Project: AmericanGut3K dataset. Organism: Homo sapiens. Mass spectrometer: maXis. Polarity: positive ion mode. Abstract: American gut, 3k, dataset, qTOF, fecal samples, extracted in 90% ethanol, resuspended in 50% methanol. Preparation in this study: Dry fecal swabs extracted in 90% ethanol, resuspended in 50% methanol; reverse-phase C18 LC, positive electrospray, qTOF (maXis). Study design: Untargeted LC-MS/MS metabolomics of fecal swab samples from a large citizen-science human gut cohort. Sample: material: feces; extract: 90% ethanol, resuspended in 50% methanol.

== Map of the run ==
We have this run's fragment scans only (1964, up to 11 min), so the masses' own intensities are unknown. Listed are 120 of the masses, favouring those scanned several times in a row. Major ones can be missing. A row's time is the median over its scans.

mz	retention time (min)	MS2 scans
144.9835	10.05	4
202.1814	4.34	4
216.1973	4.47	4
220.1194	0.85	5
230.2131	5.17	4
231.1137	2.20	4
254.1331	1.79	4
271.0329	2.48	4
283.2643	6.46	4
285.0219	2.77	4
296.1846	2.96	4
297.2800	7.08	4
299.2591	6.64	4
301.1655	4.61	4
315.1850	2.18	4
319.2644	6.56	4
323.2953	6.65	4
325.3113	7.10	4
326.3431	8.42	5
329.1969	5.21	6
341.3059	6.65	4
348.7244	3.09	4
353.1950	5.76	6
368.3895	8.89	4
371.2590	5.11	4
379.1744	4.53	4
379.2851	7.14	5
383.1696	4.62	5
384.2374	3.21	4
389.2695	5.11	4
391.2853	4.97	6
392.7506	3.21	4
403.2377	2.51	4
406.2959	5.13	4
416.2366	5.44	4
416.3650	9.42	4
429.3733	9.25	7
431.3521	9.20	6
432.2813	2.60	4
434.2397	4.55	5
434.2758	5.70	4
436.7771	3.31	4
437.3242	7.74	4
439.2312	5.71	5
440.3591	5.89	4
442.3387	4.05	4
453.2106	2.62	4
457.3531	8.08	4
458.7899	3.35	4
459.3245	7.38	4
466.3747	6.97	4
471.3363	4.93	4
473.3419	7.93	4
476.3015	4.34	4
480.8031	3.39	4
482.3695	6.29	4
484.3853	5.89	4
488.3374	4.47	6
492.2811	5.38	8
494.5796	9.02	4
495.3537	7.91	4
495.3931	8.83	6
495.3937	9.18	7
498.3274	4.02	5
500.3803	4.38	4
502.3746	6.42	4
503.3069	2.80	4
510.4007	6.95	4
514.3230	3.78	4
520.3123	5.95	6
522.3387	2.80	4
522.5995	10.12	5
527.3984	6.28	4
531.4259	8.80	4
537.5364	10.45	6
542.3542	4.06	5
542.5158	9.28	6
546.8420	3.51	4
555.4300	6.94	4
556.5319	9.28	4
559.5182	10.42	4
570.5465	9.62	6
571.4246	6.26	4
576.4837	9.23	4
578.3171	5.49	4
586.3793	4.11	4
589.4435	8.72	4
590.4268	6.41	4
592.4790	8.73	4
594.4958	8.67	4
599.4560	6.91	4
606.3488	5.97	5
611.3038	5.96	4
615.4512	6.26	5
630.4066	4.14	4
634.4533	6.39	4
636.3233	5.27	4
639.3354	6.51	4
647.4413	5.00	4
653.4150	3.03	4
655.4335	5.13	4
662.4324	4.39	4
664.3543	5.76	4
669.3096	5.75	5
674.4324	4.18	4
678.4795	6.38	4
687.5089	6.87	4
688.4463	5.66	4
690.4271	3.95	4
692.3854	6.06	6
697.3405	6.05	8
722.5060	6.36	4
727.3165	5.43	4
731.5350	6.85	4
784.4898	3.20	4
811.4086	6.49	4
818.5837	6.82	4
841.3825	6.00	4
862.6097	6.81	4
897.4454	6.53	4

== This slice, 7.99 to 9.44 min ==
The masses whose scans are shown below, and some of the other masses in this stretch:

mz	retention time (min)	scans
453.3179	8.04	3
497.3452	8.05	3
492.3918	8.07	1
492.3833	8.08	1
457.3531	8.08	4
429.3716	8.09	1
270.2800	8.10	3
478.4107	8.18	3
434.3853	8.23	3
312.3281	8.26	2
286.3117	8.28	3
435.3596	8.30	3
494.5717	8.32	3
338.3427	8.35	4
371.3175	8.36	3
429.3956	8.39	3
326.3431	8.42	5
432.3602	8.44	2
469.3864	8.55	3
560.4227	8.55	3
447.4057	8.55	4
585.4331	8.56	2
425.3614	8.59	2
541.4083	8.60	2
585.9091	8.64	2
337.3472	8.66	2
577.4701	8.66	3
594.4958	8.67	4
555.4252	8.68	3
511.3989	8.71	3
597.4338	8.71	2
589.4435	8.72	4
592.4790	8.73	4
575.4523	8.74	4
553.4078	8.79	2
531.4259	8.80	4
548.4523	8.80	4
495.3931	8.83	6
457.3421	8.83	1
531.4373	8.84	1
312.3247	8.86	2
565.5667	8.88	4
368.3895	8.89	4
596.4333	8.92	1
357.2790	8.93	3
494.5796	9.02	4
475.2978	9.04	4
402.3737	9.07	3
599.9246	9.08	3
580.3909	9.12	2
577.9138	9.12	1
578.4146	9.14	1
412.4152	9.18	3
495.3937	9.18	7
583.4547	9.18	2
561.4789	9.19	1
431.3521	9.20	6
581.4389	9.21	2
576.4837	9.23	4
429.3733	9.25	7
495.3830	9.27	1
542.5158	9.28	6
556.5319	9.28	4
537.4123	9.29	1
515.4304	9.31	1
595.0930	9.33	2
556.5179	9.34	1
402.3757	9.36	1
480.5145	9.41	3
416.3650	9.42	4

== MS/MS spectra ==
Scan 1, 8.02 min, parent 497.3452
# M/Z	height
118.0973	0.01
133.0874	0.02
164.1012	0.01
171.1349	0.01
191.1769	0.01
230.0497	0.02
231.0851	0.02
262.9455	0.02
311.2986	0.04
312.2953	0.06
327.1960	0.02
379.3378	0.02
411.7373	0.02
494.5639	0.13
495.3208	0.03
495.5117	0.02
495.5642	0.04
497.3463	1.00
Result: Best ion formula, uncertain: C28H49O7+. This scan alone may not settle the call.

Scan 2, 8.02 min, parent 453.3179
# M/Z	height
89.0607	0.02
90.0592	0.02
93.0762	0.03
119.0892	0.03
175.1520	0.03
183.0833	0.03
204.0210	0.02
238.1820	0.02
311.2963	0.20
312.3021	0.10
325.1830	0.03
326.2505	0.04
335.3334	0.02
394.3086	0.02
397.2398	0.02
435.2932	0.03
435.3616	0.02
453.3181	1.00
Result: The ion is C24H46NaO6+. This ion alone may not settle the call.

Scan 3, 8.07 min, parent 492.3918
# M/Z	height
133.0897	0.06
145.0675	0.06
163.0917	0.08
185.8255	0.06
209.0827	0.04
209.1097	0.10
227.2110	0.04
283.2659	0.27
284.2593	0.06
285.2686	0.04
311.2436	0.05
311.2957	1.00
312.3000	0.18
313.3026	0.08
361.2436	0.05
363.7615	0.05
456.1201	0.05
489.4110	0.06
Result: [M+NH4]+ of C26H50O7; a weak lead is 2-[2-[2-(2-octadecanoyloxyethoxy)ethoxy]ethoxy]acetic acid, CCCCCCCCCCCCCCCCCC(=O)OCCOCCOCCOCC(=O)O or something close to it. This scan alone may not settle the call. Confidence 0.70.
Assigned peaks: 311.2957 C20H39O2+; 284.2593 C17H34NO2+

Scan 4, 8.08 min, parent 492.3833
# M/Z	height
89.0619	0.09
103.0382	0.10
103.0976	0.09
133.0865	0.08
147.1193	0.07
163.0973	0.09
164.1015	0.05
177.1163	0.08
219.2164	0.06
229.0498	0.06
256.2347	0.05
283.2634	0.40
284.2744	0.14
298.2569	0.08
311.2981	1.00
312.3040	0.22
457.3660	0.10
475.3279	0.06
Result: Small ions: 103.0976 C3H11N4+, 103.0382 C4H7O3+. Formula: undetermined. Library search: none.

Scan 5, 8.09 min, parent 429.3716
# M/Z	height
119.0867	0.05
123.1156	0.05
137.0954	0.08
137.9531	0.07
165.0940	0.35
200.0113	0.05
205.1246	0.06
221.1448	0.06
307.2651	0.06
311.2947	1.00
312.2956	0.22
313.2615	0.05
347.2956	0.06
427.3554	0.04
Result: Best ion formula, uncertain: C29H49O2+. This scan alone may not settle the call. Confidence 0.81.
Assigned peaks: 347.2956 C23H39O2+; 311.2947 C20H39O2+; 137.0954 C9H13O+; 123.1156 C9H15+

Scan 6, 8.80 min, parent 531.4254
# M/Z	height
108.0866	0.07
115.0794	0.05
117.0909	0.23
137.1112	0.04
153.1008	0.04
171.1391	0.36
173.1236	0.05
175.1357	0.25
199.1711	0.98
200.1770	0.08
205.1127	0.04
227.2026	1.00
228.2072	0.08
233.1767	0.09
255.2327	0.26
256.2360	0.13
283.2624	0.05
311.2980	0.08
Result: The ion is C30H59O7+. This scan alone may not settle the call.

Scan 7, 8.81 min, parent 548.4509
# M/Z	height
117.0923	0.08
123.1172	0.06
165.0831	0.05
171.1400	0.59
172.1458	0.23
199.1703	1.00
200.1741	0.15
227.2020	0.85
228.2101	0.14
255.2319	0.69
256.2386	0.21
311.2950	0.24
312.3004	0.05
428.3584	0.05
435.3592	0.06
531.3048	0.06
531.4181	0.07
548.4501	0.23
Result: Best ion formula, uncertain: C30H62NO7+. This scan alone may not settle the call.

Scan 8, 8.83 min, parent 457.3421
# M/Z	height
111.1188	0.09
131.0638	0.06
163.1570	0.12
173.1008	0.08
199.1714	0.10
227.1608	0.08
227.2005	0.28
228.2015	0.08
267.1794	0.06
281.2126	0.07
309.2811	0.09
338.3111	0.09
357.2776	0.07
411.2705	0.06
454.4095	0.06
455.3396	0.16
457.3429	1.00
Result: Best ion formula, uncertain: C28H45N2O3+.

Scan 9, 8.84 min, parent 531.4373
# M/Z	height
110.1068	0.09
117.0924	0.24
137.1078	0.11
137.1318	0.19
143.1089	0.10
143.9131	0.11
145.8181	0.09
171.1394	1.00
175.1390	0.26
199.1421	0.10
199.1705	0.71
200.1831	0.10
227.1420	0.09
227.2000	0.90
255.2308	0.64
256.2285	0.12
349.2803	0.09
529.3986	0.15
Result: Small ions: 137.1318 C10H17+, 137.1078 C8H13N2+. Formula: undetermined. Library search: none.

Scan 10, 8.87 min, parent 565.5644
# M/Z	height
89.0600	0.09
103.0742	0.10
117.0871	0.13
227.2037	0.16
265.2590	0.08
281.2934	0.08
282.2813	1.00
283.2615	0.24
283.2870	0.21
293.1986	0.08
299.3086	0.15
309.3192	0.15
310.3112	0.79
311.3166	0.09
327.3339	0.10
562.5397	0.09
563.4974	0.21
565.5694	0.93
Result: Best ion formula, uncertain: C36H73N2O2+. This scan alone may not settle the call.

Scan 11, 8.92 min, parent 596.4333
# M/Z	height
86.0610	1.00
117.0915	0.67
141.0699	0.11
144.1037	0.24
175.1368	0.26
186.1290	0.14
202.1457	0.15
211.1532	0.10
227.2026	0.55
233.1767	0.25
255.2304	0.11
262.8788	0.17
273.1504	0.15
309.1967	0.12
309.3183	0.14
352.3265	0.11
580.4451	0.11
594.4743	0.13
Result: Small ions: 141.0699 C11H9+, 117.0915 C6H13O2+. Formula: undetermined. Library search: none.

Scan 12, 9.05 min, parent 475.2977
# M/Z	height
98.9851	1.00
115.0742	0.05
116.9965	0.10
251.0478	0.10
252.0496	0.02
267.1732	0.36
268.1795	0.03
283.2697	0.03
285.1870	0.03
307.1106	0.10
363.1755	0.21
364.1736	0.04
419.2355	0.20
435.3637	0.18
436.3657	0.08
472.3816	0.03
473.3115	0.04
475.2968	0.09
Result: Best ion formula, uncertain: C28H44O4P+. This scan alone may not settle the call.

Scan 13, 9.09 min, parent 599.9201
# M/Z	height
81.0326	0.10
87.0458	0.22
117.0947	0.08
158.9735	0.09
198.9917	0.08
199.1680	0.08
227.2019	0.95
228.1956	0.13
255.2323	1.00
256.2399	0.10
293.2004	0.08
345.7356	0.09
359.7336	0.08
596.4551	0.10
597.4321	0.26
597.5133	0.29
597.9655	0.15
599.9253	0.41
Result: Best ion formula, uncertain: C21H18Br2Cl2N5O2+. Some main peaks are unassigned, so the spectrum may be mixed.

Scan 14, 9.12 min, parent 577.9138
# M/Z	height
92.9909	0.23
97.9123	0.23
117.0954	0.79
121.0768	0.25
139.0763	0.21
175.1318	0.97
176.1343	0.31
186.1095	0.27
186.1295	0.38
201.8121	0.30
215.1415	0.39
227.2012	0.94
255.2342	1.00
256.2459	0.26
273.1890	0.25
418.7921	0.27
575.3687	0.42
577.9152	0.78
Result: Formula: undetermined. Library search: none.

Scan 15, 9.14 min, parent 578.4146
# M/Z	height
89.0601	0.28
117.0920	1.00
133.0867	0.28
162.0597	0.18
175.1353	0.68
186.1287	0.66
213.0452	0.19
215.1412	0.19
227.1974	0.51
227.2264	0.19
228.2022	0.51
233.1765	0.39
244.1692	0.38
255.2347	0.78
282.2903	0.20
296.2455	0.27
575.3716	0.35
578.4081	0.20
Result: Small ions: 89.0601 C4H9O2+. Formula: undetermined. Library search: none.

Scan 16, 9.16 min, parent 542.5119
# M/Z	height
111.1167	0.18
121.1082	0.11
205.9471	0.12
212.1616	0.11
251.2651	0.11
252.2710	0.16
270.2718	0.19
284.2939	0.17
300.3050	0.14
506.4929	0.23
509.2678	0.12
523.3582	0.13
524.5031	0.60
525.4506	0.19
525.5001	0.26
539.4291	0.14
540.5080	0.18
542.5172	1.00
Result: C33H68NO4+; most likely C33H67NO4 as [M+H]+. No structure assigned.

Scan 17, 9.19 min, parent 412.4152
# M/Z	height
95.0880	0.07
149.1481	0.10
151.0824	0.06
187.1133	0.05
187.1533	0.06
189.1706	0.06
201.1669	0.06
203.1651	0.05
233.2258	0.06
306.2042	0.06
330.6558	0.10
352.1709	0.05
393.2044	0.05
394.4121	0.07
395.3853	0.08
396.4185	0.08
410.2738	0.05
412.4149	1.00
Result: Best ion formula, uncertain: C26H54NO2+.

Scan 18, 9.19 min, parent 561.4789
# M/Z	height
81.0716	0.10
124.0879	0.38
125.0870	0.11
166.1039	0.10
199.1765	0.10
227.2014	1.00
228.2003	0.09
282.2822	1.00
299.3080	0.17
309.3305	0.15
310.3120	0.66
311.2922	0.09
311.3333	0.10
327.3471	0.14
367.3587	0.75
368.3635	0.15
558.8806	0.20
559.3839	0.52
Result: Formula: undetermined. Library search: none.

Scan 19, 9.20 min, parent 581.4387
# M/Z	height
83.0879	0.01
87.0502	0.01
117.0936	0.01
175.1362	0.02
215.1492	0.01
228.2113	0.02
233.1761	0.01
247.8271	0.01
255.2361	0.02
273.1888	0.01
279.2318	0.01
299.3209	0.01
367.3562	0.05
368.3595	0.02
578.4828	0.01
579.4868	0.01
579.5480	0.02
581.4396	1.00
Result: Best ion formula, uncertain: C32H62NaO7+. This scan alone may not settle the call.

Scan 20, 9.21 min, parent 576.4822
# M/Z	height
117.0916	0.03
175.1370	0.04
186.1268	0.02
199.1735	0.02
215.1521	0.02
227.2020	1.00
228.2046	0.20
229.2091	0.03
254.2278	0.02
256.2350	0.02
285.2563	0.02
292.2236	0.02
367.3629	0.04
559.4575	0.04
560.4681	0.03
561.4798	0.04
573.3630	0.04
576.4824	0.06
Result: Best ion formula, uncertain: C32H66NO7+. This ion alone may not settle the call.

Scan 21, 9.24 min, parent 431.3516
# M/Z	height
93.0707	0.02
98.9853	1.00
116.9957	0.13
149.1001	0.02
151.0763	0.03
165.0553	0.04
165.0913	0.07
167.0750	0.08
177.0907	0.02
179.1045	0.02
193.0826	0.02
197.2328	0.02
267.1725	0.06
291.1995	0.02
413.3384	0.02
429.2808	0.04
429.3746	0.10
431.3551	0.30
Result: Best ion formula, uncertain: C28H47O3+. This scan alone may not settle the call. Some main peaks are unassigned, so the spectrum may be mixed.

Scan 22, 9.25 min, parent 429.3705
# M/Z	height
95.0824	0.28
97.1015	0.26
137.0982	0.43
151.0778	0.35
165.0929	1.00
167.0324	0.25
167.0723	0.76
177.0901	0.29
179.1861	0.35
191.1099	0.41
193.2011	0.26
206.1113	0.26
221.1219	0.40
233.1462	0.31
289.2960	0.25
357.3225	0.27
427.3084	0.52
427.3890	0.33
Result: Small ions: 97.1015 C7H13+. Formula: undetermined. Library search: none.

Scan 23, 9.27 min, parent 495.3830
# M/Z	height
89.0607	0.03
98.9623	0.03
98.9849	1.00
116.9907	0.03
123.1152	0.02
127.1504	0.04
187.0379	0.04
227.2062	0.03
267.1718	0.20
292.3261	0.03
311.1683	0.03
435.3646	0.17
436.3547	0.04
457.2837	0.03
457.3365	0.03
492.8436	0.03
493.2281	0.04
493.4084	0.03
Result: Tentative formulas, best first: C26H56O6P+ 0.13. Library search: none.

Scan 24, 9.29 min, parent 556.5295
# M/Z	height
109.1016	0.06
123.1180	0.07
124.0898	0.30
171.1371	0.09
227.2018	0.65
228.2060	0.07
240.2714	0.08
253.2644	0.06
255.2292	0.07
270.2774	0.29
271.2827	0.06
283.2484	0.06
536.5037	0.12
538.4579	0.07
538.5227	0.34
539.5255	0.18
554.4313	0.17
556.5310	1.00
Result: The ion is C34H70NO4+. This scan alone may not settle the call.

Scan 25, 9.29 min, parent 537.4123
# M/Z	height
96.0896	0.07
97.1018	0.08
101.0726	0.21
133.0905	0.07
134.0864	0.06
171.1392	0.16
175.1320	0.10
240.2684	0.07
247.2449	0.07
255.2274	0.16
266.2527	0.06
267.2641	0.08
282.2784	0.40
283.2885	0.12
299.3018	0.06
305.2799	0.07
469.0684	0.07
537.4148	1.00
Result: Best ion formula, uncertain: C30H58NaO6+. This ion alone may not settle the call.

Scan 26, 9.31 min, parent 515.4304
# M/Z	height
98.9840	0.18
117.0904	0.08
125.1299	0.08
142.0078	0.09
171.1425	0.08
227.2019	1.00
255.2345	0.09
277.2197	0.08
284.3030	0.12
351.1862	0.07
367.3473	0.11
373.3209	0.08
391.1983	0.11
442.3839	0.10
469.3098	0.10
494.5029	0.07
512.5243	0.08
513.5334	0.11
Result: Best ion formula, uncertain: C30H59O6+.

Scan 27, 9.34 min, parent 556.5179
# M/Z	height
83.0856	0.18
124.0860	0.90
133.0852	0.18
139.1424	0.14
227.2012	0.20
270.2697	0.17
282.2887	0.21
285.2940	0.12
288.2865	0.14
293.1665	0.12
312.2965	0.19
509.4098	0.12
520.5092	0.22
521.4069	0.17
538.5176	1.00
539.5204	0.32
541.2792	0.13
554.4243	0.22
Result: Small ions: 124.0860 C6H10N3+, 83.0856 C6H11+. Formula: undetermined. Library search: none.

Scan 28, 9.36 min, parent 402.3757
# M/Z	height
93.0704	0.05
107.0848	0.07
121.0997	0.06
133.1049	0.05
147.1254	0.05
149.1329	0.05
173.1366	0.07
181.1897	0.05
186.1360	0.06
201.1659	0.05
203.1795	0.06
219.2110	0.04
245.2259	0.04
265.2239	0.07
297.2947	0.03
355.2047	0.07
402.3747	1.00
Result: Best ion formula, uncertain: C27H48NO+. This scan alone may not settle the call.

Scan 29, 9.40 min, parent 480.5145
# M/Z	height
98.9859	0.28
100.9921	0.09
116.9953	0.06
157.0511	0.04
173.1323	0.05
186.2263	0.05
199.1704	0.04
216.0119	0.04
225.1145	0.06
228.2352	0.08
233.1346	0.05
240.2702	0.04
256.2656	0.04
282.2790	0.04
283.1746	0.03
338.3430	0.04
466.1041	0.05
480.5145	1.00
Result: Best ion formula, uncertain: C32H66NO+. This scan alone may not settle the call.

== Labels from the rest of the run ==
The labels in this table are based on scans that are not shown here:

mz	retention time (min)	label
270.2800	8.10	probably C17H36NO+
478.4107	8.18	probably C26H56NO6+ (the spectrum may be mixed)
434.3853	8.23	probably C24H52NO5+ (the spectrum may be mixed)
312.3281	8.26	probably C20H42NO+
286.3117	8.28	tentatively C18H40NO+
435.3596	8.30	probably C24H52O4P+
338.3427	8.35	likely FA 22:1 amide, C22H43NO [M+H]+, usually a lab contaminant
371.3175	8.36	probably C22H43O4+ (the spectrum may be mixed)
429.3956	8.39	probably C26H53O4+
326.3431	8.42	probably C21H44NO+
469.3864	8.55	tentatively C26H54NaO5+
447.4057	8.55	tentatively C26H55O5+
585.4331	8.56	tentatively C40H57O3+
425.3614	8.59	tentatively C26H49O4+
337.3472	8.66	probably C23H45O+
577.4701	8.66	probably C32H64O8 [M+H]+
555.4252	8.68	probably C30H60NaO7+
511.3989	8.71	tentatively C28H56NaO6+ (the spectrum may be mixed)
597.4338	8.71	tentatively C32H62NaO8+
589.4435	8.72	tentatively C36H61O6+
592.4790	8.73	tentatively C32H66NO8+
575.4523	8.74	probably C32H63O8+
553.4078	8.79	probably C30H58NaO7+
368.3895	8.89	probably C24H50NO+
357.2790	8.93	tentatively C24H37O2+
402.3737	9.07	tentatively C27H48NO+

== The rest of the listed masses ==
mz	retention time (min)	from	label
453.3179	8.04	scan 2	probably C24H46NaO6+
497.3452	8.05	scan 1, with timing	tentatively C28H49O7+, though it may just be [M+Na]+ of the molecule that gives 492.3918 (C26H50O7), usually a lab contaminant
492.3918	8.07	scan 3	tentatively 2-[2-[2-(2-octadecanoyloxyethoxy)ethoxy]ethoxy]acetic acid or an isomer, C26H50O7 [M+NH4]+, usually a lab contaminant
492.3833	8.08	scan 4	unassigned
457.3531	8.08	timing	probably [M+H-H2O]+ of the molecule that gives 492.3918 (C26H50O7), usually a lab contaminant
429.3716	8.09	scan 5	tentatively C29H49O2+
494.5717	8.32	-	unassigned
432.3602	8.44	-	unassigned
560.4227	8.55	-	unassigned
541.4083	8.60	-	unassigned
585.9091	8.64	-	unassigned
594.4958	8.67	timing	probably [M+NH4]+ of the molecule that gives 577.4701 (C32H64O8)
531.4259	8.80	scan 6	probably C30H59O7+
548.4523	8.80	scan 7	tentatively C30H62NO7+
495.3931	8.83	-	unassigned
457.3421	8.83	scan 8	tentatively C28H45N2O3+
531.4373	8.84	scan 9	unassigned
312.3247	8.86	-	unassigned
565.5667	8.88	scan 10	tentatively C36H73N2O2+
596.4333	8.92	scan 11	unassigned
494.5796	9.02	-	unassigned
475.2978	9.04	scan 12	tentatively C28H44O4P+
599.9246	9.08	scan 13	tentatively C21H18Br2Cl2N5O2+ (the spectrum may be mixed)
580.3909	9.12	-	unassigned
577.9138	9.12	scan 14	unassigned
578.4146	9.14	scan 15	unassigned
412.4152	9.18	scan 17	tentatively C26H54NO2+
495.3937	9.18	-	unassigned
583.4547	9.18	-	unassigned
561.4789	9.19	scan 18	unassigned
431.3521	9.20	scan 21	tentatively C28H47O3+ (the spectrum may be mixed)
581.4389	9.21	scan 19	tentatively C32H62NaO7+
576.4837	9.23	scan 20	tentatively C32H66NO7+
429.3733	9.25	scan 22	unassigned
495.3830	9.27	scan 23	unassigned
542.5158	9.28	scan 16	probably C33H67NO4 [M+H]+
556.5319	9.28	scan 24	probably C34H70NO4+
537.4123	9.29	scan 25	tentatively C30H58NaO6+
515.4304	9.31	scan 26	tentatively C30H59O6+
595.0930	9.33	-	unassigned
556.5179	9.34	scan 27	unassigned
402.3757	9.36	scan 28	tentatively C27H48NO+
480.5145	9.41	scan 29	tentatively C32H66NO+
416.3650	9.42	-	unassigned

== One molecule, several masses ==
- At 8.07 min, 2 masses probably come from one molecule, tentatively 2-[2-[2-(2-octadecanoyloxyethoxy)ethoxy]ethoxy]acetic acid or an isomer (C26H50O7), usually a lab contaminant: 492.3918 [M+NH4]+ and 457.3531 [M+H-H2O]+.
- At 8.66 min, 2 masses probably come from one molecule, C32H64O8: 577.4701 [M+H]+ and 594.4958 [M+NH4]+.